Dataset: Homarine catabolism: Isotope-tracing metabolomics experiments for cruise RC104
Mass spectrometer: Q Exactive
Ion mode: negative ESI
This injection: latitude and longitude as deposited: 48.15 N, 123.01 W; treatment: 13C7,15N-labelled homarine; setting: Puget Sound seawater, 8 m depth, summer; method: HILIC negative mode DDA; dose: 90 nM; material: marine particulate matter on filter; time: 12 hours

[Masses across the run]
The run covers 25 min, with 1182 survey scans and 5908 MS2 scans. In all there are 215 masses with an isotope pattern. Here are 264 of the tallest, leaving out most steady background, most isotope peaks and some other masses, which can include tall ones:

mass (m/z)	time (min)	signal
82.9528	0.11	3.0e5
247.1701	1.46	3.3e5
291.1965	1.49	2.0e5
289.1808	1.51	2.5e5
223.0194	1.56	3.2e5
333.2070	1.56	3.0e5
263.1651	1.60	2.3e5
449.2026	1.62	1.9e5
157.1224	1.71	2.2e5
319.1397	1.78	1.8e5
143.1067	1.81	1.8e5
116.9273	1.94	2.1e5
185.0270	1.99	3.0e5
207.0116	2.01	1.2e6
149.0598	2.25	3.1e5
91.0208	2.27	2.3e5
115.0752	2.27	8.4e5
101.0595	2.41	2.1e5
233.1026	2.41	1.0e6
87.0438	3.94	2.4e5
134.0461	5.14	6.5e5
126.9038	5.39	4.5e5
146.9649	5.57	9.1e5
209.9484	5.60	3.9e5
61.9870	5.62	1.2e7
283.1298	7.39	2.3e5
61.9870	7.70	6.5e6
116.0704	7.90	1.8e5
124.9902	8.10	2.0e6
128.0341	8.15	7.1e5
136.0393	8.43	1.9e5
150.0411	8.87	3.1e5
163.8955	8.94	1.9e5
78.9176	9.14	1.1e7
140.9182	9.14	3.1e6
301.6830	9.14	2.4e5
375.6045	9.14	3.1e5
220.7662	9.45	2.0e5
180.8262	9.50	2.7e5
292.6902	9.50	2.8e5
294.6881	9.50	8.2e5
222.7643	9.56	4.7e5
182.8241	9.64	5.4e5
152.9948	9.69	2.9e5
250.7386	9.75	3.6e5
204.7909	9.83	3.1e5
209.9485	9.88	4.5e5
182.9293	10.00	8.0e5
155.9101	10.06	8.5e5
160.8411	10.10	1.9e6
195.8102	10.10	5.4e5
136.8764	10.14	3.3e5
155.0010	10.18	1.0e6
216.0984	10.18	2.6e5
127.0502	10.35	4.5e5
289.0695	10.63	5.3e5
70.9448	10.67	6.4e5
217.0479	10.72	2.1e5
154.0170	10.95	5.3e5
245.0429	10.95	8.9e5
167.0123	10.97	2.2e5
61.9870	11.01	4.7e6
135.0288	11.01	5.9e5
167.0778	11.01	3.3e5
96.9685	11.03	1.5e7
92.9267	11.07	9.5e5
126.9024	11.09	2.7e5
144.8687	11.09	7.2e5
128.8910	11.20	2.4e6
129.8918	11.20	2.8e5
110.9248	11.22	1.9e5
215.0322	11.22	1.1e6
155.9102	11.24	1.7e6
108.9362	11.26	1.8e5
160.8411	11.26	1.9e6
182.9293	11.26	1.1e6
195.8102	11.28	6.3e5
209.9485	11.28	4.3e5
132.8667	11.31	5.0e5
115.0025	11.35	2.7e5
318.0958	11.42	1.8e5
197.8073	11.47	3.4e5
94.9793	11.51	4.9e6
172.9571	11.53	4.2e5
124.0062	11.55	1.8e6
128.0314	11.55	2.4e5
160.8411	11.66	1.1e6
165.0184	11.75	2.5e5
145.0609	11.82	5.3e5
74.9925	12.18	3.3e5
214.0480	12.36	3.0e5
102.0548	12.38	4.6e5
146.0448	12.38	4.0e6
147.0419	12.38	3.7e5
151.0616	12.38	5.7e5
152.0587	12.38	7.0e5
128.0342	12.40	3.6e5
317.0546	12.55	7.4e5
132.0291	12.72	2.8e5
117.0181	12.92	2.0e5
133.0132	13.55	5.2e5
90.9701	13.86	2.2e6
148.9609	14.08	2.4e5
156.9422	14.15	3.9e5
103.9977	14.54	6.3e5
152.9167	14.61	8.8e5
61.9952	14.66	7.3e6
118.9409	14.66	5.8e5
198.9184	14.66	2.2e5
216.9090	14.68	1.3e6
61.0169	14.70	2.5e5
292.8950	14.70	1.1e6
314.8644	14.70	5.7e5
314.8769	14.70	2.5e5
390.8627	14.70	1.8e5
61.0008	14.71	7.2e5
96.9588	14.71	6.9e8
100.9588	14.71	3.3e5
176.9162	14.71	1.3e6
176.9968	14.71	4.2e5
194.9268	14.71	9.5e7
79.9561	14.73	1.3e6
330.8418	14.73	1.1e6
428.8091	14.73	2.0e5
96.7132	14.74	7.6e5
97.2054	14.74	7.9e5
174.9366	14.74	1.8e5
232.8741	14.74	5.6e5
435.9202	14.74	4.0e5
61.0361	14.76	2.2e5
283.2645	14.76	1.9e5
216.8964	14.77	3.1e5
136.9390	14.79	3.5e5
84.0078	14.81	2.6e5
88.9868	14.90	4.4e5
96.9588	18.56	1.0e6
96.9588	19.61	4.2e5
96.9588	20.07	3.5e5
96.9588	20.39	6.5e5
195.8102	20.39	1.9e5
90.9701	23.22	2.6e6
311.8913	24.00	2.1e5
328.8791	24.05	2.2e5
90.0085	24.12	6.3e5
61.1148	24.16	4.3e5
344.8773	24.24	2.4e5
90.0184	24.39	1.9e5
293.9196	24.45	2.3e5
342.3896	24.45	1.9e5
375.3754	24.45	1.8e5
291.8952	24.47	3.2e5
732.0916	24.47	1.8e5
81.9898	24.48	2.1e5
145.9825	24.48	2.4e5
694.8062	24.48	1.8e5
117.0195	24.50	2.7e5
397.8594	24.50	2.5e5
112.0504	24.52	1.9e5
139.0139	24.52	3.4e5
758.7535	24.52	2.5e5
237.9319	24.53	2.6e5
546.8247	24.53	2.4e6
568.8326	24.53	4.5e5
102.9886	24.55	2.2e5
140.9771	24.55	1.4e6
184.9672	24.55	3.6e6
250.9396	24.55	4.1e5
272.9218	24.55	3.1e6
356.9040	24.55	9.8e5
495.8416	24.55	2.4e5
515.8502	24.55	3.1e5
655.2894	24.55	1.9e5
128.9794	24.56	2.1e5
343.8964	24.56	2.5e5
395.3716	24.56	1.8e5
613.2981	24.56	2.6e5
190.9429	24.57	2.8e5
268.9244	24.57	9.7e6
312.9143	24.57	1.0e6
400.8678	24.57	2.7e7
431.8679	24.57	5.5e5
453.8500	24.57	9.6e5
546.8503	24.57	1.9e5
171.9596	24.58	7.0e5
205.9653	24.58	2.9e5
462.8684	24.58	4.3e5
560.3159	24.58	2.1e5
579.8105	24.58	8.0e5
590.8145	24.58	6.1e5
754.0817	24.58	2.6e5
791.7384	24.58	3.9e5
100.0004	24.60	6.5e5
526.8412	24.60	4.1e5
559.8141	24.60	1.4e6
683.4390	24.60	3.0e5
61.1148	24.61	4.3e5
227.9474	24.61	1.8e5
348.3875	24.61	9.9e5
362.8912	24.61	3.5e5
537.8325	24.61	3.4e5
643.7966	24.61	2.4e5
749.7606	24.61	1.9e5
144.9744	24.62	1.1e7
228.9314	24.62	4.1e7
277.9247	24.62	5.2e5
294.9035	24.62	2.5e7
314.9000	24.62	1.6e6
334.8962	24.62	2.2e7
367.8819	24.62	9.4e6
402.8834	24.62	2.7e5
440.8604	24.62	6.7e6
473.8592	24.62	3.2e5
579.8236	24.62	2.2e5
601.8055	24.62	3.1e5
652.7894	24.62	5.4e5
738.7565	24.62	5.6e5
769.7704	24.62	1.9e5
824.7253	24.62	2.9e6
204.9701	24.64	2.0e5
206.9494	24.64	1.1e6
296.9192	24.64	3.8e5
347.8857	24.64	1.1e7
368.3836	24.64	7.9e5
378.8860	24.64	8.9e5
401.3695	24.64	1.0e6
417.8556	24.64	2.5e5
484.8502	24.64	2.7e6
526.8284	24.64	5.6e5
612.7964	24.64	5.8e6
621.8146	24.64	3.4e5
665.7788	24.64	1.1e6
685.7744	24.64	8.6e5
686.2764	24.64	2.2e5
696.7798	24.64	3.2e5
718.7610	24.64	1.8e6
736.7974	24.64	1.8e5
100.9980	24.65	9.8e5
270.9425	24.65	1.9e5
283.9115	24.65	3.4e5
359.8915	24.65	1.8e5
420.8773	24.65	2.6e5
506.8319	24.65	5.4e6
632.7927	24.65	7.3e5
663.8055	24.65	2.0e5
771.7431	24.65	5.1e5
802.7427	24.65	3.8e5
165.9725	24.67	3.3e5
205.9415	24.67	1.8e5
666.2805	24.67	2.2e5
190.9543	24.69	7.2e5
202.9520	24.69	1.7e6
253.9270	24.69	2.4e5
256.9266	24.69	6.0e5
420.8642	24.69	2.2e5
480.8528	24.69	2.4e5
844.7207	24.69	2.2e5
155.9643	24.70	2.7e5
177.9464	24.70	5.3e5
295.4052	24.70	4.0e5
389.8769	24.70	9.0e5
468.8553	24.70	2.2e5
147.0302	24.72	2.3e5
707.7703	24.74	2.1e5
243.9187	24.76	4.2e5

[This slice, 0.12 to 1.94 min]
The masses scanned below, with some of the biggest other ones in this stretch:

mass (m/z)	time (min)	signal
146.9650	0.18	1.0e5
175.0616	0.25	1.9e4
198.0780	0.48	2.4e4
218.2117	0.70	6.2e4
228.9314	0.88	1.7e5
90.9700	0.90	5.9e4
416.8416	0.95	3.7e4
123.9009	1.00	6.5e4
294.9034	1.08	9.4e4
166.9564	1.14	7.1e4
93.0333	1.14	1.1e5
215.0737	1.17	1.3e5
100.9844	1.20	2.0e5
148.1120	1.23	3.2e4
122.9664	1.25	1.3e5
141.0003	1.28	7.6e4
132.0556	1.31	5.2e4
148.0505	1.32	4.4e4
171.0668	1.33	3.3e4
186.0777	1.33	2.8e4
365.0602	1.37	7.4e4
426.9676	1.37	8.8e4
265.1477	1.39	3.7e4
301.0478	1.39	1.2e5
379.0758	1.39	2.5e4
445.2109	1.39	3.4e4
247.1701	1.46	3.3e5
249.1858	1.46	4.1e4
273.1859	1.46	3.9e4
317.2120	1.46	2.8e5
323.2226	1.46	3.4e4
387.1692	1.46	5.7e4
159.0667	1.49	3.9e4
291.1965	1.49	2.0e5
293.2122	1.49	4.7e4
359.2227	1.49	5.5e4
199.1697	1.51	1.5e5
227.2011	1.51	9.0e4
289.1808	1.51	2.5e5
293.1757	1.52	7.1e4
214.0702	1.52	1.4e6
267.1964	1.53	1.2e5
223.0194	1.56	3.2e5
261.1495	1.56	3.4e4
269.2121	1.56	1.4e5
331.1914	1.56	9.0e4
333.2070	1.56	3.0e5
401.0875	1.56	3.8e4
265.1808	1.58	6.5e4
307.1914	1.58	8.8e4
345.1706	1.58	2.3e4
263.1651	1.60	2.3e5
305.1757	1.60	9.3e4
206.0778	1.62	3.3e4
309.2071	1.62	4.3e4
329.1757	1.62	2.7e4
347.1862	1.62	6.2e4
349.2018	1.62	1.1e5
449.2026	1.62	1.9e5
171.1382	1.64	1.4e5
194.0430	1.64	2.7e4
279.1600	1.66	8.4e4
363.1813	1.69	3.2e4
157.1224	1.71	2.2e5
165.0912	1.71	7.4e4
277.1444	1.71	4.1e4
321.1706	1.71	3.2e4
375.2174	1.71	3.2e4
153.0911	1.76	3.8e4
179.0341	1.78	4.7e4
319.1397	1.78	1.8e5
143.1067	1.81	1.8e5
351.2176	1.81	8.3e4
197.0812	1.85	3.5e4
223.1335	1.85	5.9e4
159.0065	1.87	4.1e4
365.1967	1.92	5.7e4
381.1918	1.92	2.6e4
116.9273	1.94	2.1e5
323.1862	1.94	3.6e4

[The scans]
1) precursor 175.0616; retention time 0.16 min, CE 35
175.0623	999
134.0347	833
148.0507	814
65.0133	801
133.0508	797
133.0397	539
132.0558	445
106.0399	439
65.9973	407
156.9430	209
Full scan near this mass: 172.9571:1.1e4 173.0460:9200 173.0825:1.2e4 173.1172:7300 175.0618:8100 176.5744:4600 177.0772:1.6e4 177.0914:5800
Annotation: C8H7N4O-; most likely C8H8N4O as [M-H]-. No structure assigned.
Assigned peaks: 65.0133 = C3HN2- (C5H6N2O lost); 65.9973 = C3NO- (C5H7N3 lost); 106.0399 = C5H4N3- (C3H3NO lost); 132.0558 = C7H6N3- (HNCO lost); 133.0397 = C7H5N2O- (CH2N2 lost); 133.0508 = C6H5N4- (C2H2O lost); 134.0347 = C6H4N3O- (C2H3N lost); 148.0507 = C7H6N3O- (HCN lost); 175.0623 = precursor

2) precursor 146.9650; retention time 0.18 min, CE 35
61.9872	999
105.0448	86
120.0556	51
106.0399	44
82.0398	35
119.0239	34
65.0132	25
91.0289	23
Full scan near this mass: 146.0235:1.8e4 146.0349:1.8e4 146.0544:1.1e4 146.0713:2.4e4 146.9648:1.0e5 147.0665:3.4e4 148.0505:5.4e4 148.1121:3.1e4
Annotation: Unknown.

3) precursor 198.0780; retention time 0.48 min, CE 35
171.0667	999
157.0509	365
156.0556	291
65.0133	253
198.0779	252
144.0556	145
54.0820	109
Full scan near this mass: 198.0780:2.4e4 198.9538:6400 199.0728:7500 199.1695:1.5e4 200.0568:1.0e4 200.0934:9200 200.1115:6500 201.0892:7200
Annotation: C10H8N5-; most likely C10H9N5 as [M-H]-. No structure assigned.
Assigned peaks: 65.0133 = C3HN2- (C7H7N3 lost); 144.0556 = C8H6N3- (C2H2N2 lost); 156.0556 = C9H6N3- (CH2N2 lost); 157.0509 = C8H5N4- (C2H3N lost); 171.0667 = C9H7N4- (HCN lost); 198.0779 = precursor

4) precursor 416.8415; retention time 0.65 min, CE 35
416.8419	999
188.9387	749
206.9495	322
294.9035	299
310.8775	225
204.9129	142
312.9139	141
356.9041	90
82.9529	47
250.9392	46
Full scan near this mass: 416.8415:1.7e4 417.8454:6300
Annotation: Reads as inorganic or metal-containing ion.

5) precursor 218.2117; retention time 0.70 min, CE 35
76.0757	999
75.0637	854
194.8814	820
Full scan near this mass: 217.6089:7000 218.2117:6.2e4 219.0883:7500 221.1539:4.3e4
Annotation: Best ion formula, uncertain: C12H28NO2-.

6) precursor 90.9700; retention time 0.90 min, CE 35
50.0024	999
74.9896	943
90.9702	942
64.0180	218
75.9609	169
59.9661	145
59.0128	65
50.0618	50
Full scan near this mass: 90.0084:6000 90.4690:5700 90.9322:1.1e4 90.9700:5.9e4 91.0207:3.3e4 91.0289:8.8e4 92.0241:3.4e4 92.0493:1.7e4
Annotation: No annotation. The spectrum may be mixed.

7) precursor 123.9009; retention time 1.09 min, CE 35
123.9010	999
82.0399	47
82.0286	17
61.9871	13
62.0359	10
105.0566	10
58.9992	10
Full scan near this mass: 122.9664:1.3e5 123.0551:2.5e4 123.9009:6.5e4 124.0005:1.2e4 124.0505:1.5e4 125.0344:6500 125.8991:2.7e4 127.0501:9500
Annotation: No annotation.

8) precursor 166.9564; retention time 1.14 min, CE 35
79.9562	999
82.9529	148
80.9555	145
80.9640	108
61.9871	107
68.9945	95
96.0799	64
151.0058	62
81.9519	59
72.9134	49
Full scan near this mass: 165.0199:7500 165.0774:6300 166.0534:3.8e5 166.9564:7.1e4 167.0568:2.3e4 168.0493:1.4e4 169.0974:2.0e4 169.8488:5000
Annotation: Reads as inorganic or metal-containing ion.

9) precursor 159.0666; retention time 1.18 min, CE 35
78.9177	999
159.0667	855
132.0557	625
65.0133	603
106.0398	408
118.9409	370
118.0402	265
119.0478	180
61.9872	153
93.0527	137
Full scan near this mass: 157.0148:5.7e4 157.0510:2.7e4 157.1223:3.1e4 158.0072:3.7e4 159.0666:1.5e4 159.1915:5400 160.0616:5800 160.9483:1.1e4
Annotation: Best ion formula, uncertain: C8H7N4-. A better scan would help confirm this.
Assigned peaks: 65.0133 = C3HN2- (C5H6N2 lost); 106.0398 = C5H4N3- (C3H3N lost); 118.0402 = C6H4N3- (C2H3N lost); 119.0478 = C6H5N3-•; 132.0557 = C7H6N3- (HCN lost); 159.0667 = precursor

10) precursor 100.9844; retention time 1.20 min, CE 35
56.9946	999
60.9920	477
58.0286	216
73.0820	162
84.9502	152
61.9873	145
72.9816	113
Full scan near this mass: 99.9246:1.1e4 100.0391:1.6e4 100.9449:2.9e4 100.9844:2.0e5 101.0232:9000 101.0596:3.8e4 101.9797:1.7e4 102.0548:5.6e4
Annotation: Losses from the precursor: CO2 to 56.9946.

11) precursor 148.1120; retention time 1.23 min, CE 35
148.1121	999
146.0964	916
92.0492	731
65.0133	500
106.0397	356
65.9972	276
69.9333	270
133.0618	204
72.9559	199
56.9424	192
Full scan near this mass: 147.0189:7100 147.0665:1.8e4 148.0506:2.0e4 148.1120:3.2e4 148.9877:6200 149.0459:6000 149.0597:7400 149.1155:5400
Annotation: C10H14N-; most likely C10H15N as [M-H]-. No structure assigned.

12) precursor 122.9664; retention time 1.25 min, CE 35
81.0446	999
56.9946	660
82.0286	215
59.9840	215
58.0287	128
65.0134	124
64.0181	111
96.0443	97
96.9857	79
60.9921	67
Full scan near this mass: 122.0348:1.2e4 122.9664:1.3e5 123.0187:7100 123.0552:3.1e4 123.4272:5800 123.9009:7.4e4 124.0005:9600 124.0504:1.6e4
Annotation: No annotation.

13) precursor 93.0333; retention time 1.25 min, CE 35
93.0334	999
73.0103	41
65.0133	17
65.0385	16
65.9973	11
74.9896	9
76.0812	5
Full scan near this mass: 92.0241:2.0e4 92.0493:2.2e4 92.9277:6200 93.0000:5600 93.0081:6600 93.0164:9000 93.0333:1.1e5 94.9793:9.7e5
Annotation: Losses from the precursor: CO to 65.0385. By mass alone: 65.0385 C5H5-.

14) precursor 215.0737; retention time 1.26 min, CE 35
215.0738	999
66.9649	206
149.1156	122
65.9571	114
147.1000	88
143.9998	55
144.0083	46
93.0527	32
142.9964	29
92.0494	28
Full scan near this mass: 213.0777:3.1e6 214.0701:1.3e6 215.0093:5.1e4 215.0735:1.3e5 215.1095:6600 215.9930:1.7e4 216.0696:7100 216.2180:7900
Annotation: No confident match or formula.

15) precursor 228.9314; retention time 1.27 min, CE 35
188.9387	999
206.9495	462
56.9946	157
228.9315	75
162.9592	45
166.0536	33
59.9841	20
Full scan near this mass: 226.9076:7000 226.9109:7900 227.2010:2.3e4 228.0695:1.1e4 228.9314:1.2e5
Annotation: Reads as inorganic or metal-containing ion.

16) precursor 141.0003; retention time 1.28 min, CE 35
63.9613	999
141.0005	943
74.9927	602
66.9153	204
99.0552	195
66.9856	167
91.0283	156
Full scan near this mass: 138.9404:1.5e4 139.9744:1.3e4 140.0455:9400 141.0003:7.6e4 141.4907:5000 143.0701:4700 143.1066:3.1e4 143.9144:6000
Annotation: C6H5O2S-; most likely C6H6O2S as [M-H]-. No structure assigned.

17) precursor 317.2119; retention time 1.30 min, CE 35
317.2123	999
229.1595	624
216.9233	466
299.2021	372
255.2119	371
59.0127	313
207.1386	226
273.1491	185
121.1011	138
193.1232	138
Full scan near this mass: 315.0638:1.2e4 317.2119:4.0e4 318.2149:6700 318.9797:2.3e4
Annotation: By mass alone: 121.1011 C9H13-, 59.0127 C2H3O2-.

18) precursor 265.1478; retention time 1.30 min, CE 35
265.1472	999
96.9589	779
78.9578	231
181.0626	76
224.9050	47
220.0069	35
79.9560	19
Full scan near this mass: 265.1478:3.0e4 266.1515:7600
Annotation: Ranked ion formulas (unconfirmed): C12H25O4S- 0.16.

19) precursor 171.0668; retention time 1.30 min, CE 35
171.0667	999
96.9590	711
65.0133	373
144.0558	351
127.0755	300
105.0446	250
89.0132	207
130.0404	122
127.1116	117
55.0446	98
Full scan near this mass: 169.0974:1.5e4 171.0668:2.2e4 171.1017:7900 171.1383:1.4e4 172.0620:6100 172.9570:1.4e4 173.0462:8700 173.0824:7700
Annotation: Best ion formula, uncertain: C9H7N4-. May be an in-source fragment. The spectrum may be mixed.

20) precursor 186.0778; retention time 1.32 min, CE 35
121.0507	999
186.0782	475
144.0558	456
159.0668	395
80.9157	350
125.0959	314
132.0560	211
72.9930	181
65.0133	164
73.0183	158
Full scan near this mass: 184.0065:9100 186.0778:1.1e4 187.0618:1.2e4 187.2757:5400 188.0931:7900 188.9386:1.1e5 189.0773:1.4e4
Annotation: C9H8N5-; most likely C9H9N5 as [M-H]-. No structure assigned. A better scan would help confirm this.
Assigned peaks: 65.0133 = C3HN2- (C6H7N3 lost); 121.0507 = C5H5N4- (C4H3N lost); 132.0560 = C7H6N3- (C2H2N2 lost); 144.0558 = C8H6N3- (CH2N2 lost); 159.0668 = C8H7N4- (HCN lost); 186.0782 = precursor

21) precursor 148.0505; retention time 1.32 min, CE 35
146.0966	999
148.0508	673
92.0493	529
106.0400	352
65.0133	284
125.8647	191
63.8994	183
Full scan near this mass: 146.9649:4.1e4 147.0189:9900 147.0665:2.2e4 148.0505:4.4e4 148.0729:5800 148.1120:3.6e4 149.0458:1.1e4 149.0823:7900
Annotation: Losses from the precursor: C2H2O to 106.0400. By mass alone: 106.0400 C5H4N3-, 92.0493 C6H6N-.

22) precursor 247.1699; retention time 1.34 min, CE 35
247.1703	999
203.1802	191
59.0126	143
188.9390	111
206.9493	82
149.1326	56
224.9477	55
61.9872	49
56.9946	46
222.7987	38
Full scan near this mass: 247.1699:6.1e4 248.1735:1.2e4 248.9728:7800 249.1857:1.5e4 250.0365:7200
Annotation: By mass alone: 149.1326 C11H17-, 59.0126 C2H3O2-.

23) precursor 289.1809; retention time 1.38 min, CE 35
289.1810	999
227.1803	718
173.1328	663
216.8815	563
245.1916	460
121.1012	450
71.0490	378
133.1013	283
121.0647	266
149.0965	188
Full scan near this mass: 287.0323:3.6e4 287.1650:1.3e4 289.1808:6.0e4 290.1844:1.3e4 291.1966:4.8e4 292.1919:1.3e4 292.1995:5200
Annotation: By mass alone: 149.0965 C10H13O-, 133.1013 C10H13-, 121.1012 C9H13-, 121.0647 C8H9O-.

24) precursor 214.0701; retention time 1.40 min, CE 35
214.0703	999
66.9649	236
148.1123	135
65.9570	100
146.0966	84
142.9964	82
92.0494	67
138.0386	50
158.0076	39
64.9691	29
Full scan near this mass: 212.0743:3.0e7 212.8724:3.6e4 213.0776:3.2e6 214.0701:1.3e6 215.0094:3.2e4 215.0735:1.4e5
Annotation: By mass alone: 142.9964 C5H3O5-, 92.0494 C6H6N-.

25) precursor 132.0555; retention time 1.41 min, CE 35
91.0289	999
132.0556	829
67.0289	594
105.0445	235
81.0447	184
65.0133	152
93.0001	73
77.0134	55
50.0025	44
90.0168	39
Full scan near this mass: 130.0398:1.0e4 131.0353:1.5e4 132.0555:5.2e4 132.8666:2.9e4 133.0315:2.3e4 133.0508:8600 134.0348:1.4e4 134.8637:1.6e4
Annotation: Losses from the precursor: HCN to 105.0445. By mass alone: 105.0445 C6H5N2-, 91.0289 C5H3N2-.

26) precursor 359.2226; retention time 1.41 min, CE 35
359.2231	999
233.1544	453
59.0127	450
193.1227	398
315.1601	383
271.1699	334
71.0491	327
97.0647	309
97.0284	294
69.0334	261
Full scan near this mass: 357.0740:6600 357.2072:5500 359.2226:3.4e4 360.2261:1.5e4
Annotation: By mass alone: 59.0127 C2H3O2-.

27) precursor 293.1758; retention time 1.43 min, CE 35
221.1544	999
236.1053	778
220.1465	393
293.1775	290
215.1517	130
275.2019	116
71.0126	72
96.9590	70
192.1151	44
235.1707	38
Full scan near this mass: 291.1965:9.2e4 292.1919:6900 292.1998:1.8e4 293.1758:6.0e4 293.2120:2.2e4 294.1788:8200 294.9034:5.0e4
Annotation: Ion formula C17H25O4-; adduct and structure open. A better scan would help confirm this.

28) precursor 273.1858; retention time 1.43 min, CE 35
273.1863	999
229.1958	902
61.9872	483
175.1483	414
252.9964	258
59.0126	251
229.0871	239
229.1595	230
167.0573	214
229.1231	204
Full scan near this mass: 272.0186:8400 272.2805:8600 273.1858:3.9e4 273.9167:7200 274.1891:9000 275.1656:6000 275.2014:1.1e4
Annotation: By mass alone: 59.0126 C2H3O2-.

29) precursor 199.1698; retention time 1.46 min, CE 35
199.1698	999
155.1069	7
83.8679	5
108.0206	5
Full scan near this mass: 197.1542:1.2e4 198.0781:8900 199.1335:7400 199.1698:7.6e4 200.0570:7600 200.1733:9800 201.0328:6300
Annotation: Best ion formula, uncertain: C12H23O2-.

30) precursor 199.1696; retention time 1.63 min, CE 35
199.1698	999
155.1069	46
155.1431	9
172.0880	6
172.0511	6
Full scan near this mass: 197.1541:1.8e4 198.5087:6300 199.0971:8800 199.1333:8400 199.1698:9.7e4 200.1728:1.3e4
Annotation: Ion formula C12H23O2-; adduct and structure open.
Assigned peaks: 155.1069 = C9H15O2- (C3H8 lost); 155.1431 = C10H19O- (C2H4O lost); 199.1698 = precursor

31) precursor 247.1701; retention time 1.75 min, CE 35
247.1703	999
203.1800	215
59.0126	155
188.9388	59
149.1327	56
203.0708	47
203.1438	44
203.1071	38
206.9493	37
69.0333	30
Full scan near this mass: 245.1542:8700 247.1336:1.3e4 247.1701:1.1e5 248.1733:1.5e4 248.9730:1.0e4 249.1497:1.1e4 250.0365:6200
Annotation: By mass alone: 149.1327 C11H17-, 59.0126 C2H3O2-.

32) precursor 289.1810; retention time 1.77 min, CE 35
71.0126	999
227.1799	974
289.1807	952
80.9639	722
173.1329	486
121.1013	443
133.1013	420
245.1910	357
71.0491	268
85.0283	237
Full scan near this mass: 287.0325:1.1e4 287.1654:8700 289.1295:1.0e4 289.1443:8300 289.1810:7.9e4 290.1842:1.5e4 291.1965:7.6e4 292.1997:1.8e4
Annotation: By mass alone: 133.1013 C10H13-, 121.1013 C9H13-, 85.0283 C4H5O2-, 71.0126 C3H3O2-.

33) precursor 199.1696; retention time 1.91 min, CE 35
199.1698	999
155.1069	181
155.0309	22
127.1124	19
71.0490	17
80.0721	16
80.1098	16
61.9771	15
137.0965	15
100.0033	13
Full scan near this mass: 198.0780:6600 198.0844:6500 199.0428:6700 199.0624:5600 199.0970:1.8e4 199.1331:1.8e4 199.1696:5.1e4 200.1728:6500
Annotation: Best ion formula, uncertain: C12H23O2-.
Assigned peaks: 71.0490 = C4H7O- (C8H16O lost); 127.1124 = C8H15O- (C4H8O lost); 137.0965 = C9H13O-; 155.1069 = C9H15O2- (C3H8 lost); 199.1698 = precursor

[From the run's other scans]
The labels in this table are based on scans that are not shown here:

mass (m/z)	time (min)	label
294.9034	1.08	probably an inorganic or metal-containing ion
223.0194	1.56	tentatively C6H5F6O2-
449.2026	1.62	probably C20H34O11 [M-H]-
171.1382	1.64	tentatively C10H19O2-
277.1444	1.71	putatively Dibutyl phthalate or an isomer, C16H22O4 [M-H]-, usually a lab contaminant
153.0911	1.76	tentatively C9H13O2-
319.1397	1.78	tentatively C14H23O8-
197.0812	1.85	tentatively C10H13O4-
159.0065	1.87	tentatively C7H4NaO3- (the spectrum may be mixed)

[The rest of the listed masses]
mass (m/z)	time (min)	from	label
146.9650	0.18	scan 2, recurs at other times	unlabelled (perhaps background, or a peak's tail)
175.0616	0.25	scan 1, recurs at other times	probably C8H8N4O [M-H]- (perhaps background, or a peak's tail)
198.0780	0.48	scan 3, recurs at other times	probably C10H9N5 [M-H]- (perhaps background, or a peak's tail)
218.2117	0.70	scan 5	tentatively C12H28NO2-
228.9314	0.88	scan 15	probably an inorganic or metal-containing ion
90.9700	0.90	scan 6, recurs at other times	unlabelled (perhaps background, or a peak's tail)
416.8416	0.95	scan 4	probably an inorganic or metal-containing ion
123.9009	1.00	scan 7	unlabelled
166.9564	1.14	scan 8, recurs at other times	probably an inorganic or metal-containing ion (perhaps background, or a peak's tail)
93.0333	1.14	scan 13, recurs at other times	unlabelled (perhaps background, or a peak's tail)
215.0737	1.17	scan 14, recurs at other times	unlabelled (perhaps background, or a peak's tail)
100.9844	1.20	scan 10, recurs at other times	unlabelled (perhaps background, or a peak's tail)
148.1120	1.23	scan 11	probably C10H15N [M-H]-
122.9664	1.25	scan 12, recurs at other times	unlabelled (perhaps background, or a peak's tail)
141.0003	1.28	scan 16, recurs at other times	probably C6H6O2S [M-H]- (perhaps background, or a peak's tail)
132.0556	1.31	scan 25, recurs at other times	unlabelled (perhaps background, or a peak's tail)
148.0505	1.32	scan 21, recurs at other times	unlabelled (perhaps background, or a peak's tail)
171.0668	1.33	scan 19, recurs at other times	tentatively C9H7N4- (the spectrum may be mixed) (perhaps background, or a peak's tail)
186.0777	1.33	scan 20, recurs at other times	probably C9H9N5 [M-H]- (perhaps background, or a peak's tail)
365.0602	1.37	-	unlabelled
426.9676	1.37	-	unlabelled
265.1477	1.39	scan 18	unlabelled
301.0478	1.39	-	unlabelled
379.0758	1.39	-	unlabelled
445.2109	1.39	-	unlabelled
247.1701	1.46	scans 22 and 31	unlabelled
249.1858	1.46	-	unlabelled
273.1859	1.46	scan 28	unlabelled
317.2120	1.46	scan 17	unlabelled
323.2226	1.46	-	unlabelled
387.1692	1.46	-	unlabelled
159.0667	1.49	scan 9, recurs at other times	tentatively C8H7N4- (perhaps background, or a peak's tail)
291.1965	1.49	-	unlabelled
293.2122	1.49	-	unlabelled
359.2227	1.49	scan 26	unlabelled
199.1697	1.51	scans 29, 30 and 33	tentatively C12H23O2-
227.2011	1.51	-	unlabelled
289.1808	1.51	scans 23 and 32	unlabelled
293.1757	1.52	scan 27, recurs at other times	probably C17H25O4- (perhaps background, or a peak's tail)
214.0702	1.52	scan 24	unlabelled
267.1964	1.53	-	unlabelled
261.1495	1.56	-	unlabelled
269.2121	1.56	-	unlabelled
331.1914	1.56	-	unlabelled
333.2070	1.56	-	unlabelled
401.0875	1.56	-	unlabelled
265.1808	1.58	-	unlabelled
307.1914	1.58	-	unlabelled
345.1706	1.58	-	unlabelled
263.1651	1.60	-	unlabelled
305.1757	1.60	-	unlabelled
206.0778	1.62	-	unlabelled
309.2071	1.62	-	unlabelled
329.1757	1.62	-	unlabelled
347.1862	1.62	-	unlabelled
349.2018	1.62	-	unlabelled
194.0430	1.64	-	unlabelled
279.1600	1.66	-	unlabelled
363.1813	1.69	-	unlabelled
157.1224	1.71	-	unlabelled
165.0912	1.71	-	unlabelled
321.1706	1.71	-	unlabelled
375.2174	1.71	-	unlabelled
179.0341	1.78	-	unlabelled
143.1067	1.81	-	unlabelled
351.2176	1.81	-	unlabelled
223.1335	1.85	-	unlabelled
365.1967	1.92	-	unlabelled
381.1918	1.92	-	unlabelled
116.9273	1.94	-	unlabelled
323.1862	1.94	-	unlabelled